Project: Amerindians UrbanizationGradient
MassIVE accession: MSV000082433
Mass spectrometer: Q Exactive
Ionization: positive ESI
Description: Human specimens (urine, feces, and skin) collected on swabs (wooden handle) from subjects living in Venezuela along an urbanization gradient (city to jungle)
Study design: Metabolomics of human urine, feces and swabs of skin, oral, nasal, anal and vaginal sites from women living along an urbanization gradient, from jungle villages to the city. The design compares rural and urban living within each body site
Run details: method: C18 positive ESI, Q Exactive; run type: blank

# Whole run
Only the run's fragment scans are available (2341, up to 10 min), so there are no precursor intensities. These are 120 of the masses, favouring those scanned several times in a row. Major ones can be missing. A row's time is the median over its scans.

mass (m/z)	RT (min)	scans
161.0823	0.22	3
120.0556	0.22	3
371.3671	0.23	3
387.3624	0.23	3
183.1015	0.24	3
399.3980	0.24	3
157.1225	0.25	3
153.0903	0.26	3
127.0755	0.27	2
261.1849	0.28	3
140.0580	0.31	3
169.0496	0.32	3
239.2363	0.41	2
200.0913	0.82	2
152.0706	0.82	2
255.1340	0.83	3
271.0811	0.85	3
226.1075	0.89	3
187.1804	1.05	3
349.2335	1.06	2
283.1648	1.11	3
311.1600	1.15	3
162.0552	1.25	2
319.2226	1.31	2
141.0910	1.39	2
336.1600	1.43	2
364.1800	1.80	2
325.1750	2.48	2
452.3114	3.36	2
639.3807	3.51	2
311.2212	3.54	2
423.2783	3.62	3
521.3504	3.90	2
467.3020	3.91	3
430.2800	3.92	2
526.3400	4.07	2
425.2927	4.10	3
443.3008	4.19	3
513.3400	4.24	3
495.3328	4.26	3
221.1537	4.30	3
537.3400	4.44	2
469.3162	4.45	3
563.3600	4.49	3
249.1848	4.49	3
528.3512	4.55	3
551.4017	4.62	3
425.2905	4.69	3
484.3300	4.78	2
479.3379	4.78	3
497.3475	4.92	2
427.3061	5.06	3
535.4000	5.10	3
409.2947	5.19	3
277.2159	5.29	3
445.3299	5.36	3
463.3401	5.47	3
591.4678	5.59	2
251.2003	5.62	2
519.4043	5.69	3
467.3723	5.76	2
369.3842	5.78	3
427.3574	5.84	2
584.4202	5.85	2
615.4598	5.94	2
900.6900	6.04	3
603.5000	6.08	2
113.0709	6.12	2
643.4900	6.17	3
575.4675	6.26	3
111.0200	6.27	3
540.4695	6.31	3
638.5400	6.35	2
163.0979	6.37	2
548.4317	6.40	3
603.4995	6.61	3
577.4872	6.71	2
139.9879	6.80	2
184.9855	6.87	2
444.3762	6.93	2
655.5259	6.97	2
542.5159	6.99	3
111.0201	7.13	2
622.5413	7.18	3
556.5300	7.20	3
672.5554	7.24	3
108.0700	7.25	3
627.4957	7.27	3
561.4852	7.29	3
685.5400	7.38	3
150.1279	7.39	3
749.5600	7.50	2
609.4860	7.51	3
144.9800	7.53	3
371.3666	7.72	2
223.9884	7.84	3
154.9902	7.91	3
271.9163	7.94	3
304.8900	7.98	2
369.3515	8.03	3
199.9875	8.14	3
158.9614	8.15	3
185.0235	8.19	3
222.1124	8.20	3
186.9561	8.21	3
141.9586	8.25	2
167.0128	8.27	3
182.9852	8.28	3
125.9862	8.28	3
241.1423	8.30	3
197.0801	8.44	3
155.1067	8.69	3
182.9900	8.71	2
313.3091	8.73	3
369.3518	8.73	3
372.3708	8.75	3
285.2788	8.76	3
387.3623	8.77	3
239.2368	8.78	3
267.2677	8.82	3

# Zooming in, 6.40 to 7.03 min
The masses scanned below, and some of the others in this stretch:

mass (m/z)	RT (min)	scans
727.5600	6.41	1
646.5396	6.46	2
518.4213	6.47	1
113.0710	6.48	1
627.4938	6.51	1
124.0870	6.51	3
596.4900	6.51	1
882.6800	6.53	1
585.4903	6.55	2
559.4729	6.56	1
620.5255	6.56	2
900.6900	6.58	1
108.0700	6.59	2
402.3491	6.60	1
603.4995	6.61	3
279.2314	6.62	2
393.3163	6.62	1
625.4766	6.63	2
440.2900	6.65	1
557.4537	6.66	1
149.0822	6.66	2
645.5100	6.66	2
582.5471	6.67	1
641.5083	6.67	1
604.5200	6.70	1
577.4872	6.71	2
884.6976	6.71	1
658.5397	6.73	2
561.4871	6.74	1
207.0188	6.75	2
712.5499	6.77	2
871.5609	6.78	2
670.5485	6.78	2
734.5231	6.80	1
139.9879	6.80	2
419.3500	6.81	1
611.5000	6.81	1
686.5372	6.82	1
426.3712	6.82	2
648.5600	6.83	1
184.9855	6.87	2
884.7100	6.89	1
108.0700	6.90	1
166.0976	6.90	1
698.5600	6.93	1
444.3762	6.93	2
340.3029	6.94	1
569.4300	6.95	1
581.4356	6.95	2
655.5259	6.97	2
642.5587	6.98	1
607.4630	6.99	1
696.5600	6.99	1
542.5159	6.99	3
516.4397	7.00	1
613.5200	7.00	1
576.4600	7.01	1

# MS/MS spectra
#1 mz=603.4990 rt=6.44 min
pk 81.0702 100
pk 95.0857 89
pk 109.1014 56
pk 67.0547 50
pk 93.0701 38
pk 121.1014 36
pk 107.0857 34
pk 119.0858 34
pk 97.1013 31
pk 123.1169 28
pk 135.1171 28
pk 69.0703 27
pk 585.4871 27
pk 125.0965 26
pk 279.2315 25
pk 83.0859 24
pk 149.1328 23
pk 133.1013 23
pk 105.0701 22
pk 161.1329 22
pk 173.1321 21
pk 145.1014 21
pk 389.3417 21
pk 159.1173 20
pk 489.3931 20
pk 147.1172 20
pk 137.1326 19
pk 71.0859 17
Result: Peaks explained: 95.0857 C7H11+, 81.0702 C6H9+. Best ion formula, uncertain: C38H67O5+.

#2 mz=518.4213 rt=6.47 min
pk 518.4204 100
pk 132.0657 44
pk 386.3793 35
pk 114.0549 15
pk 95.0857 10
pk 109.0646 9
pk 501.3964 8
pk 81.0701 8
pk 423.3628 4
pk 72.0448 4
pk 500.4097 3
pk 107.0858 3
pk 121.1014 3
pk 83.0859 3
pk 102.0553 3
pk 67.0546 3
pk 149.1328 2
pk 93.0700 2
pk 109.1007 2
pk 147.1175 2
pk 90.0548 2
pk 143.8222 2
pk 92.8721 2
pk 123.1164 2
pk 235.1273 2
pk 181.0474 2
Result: Fragment formulas: 501.3964 C32H53O4+, 386.3793 C27H48N+, 132.0657 C5H10NO3+, 114.0549 C5H8NO2+, 109.0646 C7H9O+, 95.0857 C7H11+. Ion formula C32H56NO4+; adduct and structure open. Class: Steroids and steroid derivatives.

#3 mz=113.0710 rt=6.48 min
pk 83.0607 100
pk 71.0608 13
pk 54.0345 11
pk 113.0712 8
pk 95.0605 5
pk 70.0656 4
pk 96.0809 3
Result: Fragments: 95.0605 C5H7N2+, 83.0607 C4H7N2+, 71.0608 C3H7N2+, 70.0656 C4H8N+, 54.0345 C3H4N+. Ion formula C5H9N2O+; adduct and structure open.
Ranked candidates for C5H8N2O [M+H]+: 2H-pyrimidin-1-ylmethanol, OCN1C=CC=NC1 0.24 | N#CCCN1COC1 (in silico) 0.03 | none of these 0.73

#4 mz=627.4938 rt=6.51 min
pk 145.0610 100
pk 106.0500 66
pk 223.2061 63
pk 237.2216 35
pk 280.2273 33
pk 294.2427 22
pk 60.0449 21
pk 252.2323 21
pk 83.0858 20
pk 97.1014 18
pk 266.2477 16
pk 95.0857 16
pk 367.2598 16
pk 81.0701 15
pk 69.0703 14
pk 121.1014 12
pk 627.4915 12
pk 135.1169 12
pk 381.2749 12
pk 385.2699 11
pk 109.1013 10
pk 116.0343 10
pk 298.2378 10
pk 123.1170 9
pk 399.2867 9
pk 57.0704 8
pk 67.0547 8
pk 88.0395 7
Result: Fragment formulas: 294.2427 C18H32NO2+, 280.2273 C17H30NO2+, 237.2216 C16H29O+, 223.2061 C15H27O+, 145.0610 C5H9N2O3+, 106.0500 C3H8NO3+. Likely formula C35H66N2O7 ([M+H]+, ion C35H67N2O7+). Class: Carboxylic acids and derivatives.
Ranked candidates for C35H66N2O7 [M+H]+: CC(C)CCCCCCCCCCCC(=O)OC(CCCCCCCCCC(C)C)CC(=O)NCC(=O)NC(CO)C(=O)O (in silico) 0.11 | CCCCCCCCCCCCCCC(=O)OC(CCCCCCC)CCCCCCC(=O)NCC(=O)NC(CO)C(=O)O 0.07 | none of these 0.82

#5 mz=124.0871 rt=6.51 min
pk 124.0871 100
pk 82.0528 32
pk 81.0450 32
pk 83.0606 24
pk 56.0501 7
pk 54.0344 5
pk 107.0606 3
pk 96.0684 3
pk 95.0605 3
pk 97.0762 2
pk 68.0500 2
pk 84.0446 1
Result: Fragments: 83.0606 C4H7N2+, 81.0450 C4H5N2+, 56.0501 C3H6N+. Ion formula C6H10N3+; adduct and structure open.

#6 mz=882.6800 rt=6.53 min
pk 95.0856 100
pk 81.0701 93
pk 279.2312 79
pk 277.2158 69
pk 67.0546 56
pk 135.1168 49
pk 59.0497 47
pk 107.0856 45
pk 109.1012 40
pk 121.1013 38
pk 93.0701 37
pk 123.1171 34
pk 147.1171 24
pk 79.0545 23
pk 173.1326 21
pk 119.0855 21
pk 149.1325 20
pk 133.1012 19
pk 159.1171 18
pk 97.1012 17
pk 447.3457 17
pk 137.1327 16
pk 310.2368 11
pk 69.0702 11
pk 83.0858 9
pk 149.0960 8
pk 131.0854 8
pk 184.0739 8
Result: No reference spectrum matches. Formula: undetermined. Fragments with one fitting formula: 107.0856 C8H11+, 95.0856 C7H11+, 81.0701 C6H9+, 67.0546 C5H7+, 59.0497 C3H7O+.

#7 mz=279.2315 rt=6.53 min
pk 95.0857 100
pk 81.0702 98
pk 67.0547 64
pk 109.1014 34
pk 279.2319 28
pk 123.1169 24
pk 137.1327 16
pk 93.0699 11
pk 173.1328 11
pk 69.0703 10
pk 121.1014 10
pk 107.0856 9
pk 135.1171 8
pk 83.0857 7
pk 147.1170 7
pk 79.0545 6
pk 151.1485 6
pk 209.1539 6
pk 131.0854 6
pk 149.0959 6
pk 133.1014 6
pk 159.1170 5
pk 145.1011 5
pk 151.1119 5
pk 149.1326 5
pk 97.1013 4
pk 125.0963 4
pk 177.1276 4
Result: Assigned ions: 109.1014 C8H13+, 95.0857 C7H11+, 81.0702 C6H9+, 67.0547 C5H7+. Ion formula C18H31O2+; adduct and structure open. Class: Fatty Acyls.

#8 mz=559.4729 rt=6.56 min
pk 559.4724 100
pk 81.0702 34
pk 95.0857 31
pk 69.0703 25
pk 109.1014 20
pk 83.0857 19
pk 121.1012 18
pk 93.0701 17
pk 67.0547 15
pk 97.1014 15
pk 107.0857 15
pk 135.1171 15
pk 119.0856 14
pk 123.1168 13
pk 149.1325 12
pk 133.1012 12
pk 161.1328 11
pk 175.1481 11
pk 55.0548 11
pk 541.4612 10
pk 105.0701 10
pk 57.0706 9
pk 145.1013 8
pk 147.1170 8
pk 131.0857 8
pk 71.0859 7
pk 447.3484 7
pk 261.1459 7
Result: Peaks explained: 95.0857 C7H11+, 81.0702 C6H9+. Level 4: C36H63O4+.

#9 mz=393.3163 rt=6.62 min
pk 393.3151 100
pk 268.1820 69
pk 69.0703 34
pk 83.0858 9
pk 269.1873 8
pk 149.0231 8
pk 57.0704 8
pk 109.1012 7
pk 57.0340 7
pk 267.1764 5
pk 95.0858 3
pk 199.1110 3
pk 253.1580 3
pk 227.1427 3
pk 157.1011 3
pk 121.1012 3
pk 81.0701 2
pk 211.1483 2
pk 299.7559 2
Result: Assigned ions: 267.1764 C19H23O+, 109.1012 C8H13+, 83.0858 C6H11+, 69.0703 C5H9+, 57.0704 C4H9+, 57.0340 C3H5O+. Ion formula C28H41O+; adduct and structure open.
Ranked candidates for C28H40O [M+H]+: CC(C)C(C)C=CC(C)C1CC=C2C3=C(CCC21C)C1(C)CCC(=O)C=C1CC3 (in silico) 0.10 | none of these 0.90

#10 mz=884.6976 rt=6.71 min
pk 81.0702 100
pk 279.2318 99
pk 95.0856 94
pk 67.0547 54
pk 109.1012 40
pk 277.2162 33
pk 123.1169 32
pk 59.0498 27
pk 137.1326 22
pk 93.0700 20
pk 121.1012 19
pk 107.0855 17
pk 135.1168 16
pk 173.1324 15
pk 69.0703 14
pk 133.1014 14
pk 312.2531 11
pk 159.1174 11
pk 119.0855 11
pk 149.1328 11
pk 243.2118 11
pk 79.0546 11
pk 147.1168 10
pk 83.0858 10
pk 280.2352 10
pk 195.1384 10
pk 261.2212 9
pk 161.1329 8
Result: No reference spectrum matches. Formula: undetermined. Fragments with one fitting formula: 123.1169 C9H15+, 109.1012 C8H13+, 95.0856 C7H11+, 81.0702 C6H9+, 67.0547 C5H7+.

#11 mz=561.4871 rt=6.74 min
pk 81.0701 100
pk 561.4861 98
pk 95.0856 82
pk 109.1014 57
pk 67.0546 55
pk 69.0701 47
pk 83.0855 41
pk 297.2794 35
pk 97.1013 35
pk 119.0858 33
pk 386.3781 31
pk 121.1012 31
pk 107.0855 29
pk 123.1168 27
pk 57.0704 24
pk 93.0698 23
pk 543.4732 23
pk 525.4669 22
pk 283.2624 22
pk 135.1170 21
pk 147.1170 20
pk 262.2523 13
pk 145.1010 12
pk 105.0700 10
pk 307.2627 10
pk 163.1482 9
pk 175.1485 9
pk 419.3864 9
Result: Peaks explained: 109.1014 C8H13+, 95.0856 C7H11+, 81.0701 C6H9+, 67.0546 C5H7+. Ion formula C36H65O4+; adduct and structure open.

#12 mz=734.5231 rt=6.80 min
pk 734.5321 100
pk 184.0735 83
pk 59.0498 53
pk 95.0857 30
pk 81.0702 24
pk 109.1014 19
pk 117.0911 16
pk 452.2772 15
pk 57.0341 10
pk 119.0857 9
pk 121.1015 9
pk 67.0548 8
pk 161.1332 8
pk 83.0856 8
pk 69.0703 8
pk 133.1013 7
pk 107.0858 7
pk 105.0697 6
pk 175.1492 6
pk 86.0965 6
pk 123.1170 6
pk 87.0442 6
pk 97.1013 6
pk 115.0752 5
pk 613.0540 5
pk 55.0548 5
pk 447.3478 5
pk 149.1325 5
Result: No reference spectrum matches. Formula: undetermined. Fragments with one fitting formula: 109.1014 C8H13+, 95.0857 C7H11+, 81.0702 C6H9+, 59.0498 C3H7O+, 57.0341 C3H5O+.

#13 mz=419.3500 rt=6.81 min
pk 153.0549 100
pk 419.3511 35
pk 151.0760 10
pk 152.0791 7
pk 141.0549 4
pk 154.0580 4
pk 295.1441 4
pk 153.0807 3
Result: Peaks explained: 153.0549 C8H9O3+, 151.0760 C9H11O2+. Likely formula C27H46O3 ([M+H]+, ion C27H47O3+).
Ranked candidates for C27H46O3 [M+H]+: CCCCCCCCCCCCCCCCCCCCC1=CC(=O)C=C(OC)C1=O (in silico) 0.08 | COc1c(O)cc(O)cc1CCC(C)CCCC(C)CCCC(C)CCC=C(C)C 0.04 | none of these 0.88

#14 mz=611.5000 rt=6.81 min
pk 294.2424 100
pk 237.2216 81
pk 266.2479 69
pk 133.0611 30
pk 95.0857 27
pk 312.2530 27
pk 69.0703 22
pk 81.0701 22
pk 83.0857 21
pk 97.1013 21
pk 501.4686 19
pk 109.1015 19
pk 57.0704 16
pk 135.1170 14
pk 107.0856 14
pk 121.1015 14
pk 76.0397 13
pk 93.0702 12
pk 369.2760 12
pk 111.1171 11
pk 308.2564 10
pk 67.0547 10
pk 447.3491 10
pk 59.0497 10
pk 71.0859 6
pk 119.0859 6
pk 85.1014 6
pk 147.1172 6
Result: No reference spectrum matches. Tentative formulas, best first: C35H67N2O6+, score 0.16. Fragments with one fitting formula: 97.1013 C7H13+, 95.0857 C7H11+, 83.0857 C6H11+, 81.0701 C6H9+, 69.0703 C5H9+.

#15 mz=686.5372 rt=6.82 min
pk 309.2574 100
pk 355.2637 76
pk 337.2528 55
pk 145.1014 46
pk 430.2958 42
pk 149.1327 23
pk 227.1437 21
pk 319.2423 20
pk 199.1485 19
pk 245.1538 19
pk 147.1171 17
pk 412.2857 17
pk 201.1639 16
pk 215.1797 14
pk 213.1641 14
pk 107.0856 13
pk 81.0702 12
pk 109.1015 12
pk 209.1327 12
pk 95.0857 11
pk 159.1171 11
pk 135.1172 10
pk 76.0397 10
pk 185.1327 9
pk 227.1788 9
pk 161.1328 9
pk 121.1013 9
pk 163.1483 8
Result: Fragments: 430.2958 C26H40NO4+, 355.2637 C24H35O2+, 337.2528 C24H33O+, 309.2574 C23H33+, 149.1327 C11H17+, 145.1014 C11H13+. Likely formula C42H71NO6 ([M+H]+, ion C42H72NO6+).
Ranked candidates for C42H71NO6 [M+H]+: CCCCCCCCCCCCCCCC(=O)OC1CCC2(C)C(CCC3C2CC(=O)C2(C)C(C(C)CCC(=O)NCC(=O)O)CCC32)C1 (in silico) 0.18 | none of these 0.82

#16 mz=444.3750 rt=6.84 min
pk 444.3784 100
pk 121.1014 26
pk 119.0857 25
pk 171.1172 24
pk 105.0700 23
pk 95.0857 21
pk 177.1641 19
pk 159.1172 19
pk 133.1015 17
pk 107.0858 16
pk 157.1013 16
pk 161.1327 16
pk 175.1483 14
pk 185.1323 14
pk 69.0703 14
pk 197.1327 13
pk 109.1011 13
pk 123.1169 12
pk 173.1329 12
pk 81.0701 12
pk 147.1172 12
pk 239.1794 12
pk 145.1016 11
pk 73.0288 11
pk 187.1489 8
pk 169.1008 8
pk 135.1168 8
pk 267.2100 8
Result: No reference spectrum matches. Formula: undetermined. Fragments with one fitting formula: 171.1172 C13H15+, 159.1172 C12H15+, 119.0857 C9H11+, 105.0700 C8H9+, 95.0857 C7H11+.

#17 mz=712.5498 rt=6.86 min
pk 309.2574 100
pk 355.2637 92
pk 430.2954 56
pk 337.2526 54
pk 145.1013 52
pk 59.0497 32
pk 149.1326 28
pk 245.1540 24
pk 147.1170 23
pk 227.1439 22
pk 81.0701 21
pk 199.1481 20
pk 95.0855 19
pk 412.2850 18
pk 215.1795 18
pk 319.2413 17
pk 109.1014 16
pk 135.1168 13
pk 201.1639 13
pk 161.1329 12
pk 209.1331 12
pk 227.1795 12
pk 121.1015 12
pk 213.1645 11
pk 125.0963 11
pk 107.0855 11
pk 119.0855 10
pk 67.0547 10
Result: Peaks explained: 355.2637 C24H35O2+, 309.2574 C23H33+. Likely formula C44H73NO6 ([M+H]+, ion C44H74NO6+). Class: Steroids and steroid derivatives.
Ranked candidates for C44H73NO6 [M+H]+: CCCCCCCCC=CCCCCCCCC(=O)OC1CCC2(C)C(CCC3C2CC(=O)C2(C)C(C(C)CCC(=O)NCC(=O)O)CCC32)C1 (in silico) 0.19 | none of these 0.81

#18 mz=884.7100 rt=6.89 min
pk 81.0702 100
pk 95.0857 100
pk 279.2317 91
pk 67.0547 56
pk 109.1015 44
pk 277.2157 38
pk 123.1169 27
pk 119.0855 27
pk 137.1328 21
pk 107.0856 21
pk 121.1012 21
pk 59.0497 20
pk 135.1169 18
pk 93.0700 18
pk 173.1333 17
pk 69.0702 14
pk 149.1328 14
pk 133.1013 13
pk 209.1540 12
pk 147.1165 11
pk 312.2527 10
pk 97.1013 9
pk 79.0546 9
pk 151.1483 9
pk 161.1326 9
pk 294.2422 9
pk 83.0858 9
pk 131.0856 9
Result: Best ion formula, uncertain: C53H99KNO6+. Another ion of the same compound would help confirm this.

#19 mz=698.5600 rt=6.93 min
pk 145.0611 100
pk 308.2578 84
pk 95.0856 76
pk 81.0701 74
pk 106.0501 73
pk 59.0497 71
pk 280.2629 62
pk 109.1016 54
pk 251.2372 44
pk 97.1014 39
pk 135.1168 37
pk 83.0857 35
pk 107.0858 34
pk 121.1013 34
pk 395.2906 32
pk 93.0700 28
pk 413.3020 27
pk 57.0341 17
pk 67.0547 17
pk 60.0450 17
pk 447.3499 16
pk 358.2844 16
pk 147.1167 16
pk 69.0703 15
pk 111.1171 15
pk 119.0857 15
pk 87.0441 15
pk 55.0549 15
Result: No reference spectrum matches. Formula: undetermined. Fragments with one fitting formula: 109.1016 C8H13+, 106.0501 C3H8NO3+, 95.0856 C7H11+, 81.0701 C6H9+, 59.0497 C3H7O+.

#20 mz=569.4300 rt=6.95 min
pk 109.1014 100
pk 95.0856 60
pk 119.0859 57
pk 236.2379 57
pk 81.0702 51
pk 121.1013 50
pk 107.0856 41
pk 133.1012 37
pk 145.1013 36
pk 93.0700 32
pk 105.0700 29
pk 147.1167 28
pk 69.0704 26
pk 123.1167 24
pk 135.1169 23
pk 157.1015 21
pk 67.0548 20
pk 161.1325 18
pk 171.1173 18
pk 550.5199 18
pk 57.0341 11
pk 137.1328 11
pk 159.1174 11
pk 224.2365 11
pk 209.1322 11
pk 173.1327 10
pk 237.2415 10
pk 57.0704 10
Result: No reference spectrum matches. Tentative formulas, best first: C35H57N2O4+, score 0.15. Fragments with one fitting formula: 119.0859 C9H11+, 109.1014 C8H13+, 107.0856 C8H11+, 95.0856 C7H11+, 81.0702 C6H9+.

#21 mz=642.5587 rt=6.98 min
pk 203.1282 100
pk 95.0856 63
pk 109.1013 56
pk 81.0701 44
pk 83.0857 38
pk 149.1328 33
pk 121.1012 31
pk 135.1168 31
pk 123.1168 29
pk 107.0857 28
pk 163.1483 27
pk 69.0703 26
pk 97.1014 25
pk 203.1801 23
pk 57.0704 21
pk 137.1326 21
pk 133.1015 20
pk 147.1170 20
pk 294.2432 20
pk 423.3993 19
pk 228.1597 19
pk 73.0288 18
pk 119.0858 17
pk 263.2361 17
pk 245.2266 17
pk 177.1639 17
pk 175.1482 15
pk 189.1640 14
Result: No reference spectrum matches. Tentative formulas, best first: C38H77NO4P+, score 0.17. Fragments with one fitting formula: 149.1328 C11H17+, 109.1013 C8H13+, 95.0856 C7H11+, 83.0857 C6H11+, 81.0701 C6H9+.

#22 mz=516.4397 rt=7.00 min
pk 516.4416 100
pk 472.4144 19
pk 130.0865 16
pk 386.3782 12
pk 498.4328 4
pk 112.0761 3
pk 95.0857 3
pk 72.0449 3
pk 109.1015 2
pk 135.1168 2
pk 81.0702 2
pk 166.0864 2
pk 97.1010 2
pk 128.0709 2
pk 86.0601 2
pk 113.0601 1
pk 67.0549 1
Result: Assigned ions: 498.4328 C33H56NO2+, 472.4144 C31H54NO2+, 386.3782 C27H48N+, 130.0865 C6H12NO2+, 112.0761 C6H10NO+, 95.0857 C7H11+. Best ion formula, uncertain: C33H58NO3+.

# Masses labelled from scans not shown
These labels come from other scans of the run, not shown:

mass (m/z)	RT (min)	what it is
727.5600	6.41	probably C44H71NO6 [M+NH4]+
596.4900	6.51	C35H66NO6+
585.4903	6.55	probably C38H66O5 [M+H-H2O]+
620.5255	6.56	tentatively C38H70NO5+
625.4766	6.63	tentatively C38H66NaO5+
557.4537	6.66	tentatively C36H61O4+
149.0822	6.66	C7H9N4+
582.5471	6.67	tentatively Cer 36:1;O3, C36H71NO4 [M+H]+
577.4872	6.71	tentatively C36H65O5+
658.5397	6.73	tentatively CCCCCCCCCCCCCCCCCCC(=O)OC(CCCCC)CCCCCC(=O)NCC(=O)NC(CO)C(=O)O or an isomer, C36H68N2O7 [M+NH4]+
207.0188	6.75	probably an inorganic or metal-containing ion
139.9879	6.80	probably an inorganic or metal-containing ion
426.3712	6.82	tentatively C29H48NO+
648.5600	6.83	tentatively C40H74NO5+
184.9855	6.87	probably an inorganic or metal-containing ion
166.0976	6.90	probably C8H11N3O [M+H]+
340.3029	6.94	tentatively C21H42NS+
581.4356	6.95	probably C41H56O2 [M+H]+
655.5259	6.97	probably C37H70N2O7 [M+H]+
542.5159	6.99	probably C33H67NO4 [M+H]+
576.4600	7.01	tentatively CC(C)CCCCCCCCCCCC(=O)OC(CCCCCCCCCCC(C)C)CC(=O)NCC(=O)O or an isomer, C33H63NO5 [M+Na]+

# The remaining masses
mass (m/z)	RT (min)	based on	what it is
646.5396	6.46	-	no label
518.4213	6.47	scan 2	C32H56NO4+
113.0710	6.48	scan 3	C5H9N2O+
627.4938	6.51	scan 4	probably C35H66N2O7 [M+H]+
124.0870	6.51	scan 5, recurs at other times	C6H10N3+ (perhaps background, or a peak's tail)
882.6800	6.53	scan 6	no label
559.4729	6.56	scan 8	C36H63O4+
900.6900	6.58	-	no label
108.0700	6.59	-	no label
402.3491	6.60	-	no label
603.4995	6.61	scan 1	tentatively C38H67O5+
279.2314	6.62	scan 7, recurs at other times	C18H31O2+ (perhaps background, or a peak's tail)
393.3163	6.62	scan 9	C28H41O+
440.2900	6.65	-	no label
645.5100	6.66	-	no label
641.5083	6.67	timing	probably [M+H]+ of the molecule that gives 658.5397 (C36H68N2O7)
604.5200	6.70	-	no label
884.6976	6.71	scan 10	no label
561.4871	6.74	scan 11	C36H65O4+
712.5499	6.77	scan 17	probably C44H73NO6 [M+H]+
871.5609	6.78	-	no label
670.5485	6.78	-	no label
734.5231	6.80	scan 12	no label
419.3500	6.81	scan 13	probably C27H46O3 [M+H]+
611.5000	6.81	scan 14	no label
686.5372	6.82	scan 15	probably C42H71NO6 [M+H]+
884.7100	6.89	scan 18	tentatively C53H99KNO6+
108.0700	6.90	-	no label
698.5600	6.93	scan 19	no label
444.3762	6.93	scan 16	no label
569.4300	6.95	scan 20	no label
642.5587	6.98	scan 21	no label
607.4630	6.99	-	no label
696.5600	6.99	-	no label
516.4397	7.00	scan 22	tentatively C33H58NO3+
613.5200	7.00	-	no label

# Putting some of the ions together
- At 6.73 min, 2 masses probably come from one molecule, tentatively CCCCCCCCCCCCCCCCCCC(=O)OC(CCCCC)CCCCCC(=O)NCC(=O)NC(CO)C(=O)O or an isomer (C36H68N2O7): 658.5397 [M+NH4]+ and 641.5083 [M+H]+.